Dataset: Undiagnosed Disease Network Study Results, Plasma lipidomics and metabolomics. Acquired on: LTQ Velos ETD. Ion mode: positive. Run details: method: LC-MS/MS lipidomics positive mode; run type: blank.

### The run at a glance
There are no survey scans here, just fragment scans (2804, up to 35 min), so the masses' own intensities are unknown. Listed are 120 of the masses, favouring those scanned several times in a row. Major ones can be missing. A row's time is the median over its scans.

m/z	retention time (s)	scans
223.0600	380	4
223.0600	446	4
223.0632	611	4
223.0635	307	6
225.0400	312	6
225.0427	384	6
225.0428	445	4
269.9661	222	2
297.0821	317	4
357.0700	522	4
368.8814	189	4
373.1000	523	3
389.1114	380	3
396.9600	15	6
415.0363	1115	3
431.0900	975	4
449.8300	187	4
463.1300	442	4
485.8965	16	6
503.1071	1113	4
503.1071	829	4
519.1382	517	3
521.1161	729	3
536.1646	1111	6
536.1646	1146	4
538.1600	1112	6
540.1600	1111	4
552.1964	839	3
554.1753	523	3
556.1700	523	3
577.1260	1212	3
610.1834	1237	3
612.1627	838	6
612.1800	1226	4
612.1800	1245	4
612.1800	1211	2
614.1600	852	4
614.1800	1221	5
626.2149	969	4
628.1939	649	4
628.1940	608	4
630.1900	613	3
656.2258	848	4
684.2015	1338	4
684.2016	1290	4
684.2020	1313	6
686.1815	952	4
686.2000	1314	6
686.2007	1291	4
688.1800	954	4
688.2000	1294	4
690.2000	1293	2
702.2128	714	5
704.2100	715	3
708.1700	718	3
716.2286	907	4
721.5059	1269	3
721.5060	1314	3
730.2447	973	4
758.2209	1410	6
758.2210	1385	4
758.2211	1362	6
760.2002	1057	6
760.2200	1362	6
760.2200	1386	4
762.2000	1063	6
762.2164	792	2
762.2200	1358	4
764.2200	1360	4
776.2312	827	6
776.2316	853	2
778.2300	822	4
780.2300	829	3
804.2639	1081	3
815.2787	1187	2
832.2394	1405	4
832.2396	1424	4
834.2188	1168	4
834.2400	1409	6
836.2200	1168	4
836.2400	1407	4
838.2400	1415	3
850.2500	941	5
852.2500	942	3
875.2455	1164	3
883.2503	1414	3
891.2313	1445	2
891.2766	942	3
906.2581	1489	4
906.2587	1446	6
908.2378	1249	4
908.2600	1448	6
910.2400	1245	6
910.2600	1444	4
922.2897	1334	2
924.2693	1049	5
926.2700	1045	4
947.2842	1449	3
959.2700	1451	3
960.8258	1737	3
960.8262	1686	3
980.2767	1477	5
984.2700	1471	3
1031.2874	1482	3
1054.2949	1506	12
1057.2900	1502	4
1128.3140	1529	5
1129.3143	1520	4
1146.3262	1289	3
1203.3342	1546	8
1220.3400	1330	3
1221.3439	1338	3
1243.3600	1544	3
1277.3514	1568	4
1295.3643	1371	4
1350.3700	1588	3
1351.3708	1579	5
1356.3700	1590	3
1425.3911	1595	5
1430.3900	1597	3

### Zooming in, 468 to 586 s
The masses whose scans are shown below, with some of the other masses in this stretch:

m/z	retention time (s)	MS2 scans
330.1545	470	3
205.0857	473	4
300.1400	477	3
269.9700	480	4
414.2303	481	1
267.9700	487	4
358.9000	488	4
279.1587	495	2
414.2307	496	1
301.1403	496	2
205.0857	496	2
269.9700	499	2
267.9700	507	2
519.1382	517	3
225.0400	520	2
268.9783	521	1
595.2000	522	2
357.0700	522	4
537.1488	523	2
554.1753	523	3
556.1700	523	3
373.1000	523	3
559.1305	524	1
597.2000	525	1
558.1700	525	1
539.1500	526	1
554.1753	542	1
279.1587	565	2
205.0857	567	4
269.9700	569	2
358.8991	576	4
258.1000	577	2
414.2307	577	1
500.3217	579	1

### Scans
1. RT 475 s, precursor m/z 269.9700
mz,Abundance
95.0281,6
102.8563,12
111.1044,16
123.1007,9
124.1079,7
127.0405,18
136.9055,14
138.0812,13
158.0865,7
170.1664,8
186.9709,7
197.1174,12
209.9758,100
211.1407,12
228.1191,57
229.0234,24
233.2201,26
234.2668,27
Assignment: Reads as inorganic or metal-containing ion. This scan alone may not settle the call.

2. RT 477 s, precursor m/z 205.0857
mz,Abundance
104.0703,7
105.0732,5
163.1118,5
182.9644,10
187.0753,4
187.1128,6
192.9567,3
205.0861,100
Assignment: Best ion formula, uncertain: C12H13O3+. This scan alone may not settle the call.

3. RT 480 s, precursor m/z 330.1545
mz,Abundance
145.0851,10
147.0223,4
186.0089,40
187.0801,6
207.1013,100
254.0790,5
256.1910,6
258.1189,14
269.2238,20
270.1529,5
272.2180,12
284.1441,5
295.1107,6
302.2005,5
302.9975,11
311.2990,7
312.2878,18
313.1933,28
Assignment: Best ion formula, uncertain: C15H24NO7+. Some main peaks are unassigned, so the spectrum may be mixed.

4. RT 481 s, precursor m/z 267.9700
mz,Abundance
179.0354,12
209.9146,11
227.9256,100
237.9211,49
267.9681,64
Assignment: Reads as inorganic or metal-containing ion.

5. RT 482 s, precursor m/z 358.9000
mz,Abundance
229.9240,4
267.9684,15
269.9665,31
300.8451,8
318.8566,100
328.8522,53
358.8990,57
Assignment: Reads as inorganic or metal-containing ion.

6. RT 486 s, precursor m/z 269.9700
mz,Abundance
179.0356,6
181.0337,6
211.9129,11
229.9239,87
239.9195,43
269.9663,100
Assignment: Reads as inorganic or metal-containing ion.

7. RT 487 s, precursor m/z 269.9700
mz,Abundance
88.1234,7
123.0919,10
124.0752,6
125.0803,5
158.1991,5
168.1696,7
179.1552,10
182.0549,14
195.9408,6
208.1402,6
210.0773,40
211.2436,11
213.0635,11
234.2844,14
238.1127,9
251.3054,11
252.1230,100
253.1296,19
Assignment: Reads as inorganic or metal-containing ion. This scan alone may not settle the call.

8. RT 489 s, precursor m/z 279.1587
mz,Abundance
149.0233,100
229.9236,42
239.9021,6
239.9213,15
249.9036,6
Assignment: [M+H]+ of C16H22O4; a weak lead is Dibutyl phthalate, CCCCOC(=O)c1ccccc1C(=O)OCCCC or something close to it.
Peak assignments: 149.0233 C8H5O3+ (C8H18O lost)
Structure candidates for C16H22O4 [M+H]+, most likely first: 35% Dibutyl phthalate, CCCCOC(=O)c1ccccc1C(=O)OCCCC | 65% something else

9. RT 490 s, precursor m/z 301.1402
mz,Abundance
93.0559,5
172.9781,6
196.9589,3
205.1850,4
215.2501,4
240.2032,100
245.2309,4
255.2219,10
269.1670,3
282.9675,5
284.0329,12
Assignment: Composition C16H22NaO4+; not identified further. This ion alone may not settle the call. Some main peaks are unassigned, so the spectrum may be mixed.

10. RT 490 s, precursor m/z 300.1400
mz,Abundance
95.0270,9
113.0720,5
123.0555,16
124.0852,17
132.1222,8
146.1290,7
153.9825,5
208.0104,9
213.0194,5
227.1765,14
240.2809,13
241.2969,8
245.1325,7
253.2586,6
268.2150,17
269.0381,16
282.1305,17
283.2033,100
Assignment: Losses from the precursor: H2O to 282.1305. By mass alone: 146.1290 C6H16N3O+.

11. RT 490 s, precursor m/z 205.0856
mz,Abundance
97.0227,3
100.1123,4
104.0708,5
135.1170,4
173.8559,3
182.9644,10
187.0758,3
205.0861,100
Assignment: Best ion formula, uncertain: C12H13O3+. This scan alone may not settle the call.

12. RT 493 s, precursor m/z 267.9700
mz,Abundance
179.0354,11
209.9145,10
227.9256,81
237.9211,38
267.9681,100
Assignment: Reads as inorganic or metal-containing ion.

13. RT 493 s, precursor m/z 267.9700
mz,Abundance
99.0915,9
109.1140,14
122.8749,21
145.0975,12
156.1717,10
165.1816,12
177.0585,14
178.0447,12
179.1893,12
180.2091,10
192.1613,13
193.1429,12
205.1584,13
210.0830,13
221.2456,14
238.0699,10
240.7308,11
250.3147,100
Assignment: Reads as inorganic or metal-containing ion. This scan alone may not settle the call.

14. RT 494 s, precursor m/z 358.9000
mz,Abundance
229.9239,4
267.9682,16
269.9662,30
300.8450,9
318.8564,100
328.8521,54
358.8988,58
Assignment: Reads as inorganic or metal-containing ion.

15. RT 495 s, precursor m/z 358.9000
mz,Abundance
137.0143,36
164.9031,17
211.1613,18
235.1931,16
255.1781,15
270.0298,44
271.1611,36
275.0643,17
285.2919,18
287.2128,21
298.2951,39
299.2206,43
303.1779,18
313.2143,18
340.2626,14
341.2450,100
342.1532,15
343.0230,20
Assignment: Reads as inorganic or metal-containing ion. This scan alone may not settle the call.

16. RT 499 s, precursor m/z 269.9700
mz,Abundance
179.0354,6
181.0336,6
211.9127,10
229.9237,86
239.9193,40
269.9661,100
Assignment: Reads as inorganic or metal-containing ion.

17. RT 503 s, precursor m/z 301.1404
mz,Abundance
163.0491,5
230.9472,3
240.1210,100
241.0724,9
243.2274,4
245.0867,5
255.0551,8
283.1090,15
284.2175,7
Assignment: Composition C16H22NaO4+; not identified further. This ion alone may not settle the call. Some main peaks are unassigned, so the spectrum may be mixed.

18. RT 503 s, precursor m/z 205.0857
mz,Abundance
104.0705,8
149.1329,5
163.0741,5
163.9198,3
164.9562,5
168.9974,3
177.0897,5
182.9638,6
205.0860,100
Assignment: Best ion formula, uncertain: C12H13O3+. This scan alone may not settle the call.

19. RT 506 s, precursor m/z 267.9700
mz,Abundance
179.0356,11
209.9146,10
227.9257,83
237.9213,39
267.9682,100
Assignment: Reads as inorganic or metal-containing ion.

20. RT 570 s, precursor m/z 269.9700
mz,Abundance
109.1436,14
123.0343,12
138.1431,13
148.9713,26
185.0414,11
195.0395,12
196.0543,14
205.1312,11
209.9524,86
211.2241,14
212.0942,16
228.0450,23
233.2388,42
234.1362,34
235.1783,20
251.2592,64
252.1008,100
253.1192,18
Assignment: Reads as inorganic or metal-containing ion. This scan alone may not settle the call.

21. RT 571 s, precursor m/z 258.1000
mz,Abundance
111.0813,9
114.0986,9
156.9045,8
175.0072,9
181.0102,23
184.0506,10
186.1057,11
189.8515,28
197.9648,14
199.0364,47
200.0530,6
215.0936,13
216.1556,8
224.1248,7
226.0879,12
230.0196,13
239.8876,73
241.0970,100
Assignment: Losses from the precursor: HNCO to 215.0936. By mass alone: 111.0813 C7H11O+.

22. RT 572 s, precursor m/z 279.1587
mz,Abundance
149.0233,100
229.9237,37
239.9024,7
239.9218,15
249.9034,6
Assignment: [M+H]+ of C16H22O4; a weak lead is Dibutyl phthalate, CCCCOC(=O)c1ccccc1C(=O)OCCCC or something close to it.
Peak assignments: 149.0233 C8H5O3+ (C8H18O lost)
Structure candidates for C16H22O4 [M+H]+, most likely first: 35% Dibutyl phthalate, CCCCOC(=O)c1ccccc1C(=O)OCCCC | 65% something else

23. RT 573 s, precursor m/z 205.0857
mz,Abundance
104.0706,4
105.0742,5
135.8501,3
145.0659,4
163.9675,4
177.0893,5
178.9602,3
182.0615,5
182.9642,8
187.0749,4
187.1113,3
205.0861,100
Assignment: Best ion formula, uncertain: C12H13O3+.

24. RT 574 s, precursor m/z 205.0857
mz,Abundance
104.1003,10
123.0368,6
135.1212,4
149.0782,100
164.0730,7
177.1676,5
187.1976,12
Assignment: Composition C12H13O3+; not identified further. This scan alone may not settle the call. Some main peaks are unassigned, so the spectrum may be mixed.

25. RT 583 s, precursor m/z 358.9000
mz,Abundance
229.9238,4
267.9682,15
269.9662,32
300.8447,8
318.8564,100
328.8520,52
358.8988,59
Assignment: Reads as inorganic or metal-containing ion.

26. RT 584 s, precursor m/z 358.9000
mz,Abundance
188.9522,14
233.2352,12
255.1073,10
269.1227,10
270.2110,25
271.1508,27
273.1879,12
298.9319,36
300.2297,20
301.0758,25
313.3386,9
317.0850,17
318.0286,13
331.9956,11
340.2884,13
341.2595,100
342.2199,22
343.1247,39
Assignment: Reads as inorganic or metal-containing ion. This scan alone may not settle the call.

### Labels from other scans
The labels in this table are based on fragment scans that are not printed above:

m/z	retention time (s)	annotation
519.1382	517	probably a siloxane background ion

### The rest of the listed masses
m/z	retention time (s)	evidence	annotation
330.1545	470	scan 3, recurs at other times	tentatively C15H24NO7+ (the spectrum may be mixed) (perhaps background, or a peak's tail)
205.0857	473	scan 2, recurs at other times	tentatively C12H13O3+ (perhaps background, or a peak's tail)
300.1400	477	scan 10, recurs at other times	unknown (perhaps background, or a peak's tail)
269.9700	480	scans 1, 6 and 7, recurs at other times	probably an inorganic or metal-containing ion (perhaps background, or a peak's tail)
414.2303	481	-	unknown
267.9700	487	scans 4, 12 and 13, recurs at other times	probably an inorganic or metal-containing ion (perhaps background, or a peak's tail)
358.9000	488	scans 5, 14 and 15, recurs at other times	probably an inorganic or metal-containing ion (perhaps background, or a peak's tail)
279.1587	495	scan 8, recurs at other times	tentatively Dibutyl phthalate or an isomer, C16H22O4 [M+H]+, usually a lab contaminant (perhaps background, or a peak's tail)
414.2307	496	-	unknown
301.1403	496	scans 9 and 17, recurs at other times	probably C16H22NaO4+ (the spectrum may be mixed) (perhaps background, or a peak's tail)
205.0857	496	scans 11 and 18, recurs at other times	tentatively C12H13O3+ (perhaps background, or a peak's tail)
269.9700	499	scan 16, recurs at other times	probably an inorganic or metal-containing ion (perhaps background, or a peak's tail)
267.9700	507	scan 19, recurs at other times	probably an inorganic or metal-containing ion (perhaps background, or a peak's tail)
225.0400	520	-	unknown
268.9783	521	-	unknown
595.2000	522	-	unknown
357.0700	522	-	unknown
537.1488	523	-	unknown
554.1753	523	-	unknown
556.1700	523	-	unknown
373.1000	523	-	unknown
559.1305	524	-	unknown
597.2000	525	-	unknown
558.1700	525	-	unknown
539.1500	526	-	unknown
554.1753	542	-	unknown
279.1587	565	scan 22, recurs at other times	tentatively Dibutyl phthalate or an isomer, C16H22O4 [M+H]+, usually a lab contaminant (perhaps background, or a peak's tail)
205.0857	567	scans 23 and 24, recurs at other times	tentatively C12H13O3+ (perhaps background, or a peak's tail)
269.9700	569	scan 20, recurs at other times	probably an inorganic or metal-containing ion (perhaps background, or a peak's tail)
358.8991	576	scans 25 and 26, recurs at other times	probably an inorganic or metal-containing ion (perhaps background, or a peak's tail)
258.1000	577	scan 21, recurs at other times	unknown (perhaps background, or a peak's tail)
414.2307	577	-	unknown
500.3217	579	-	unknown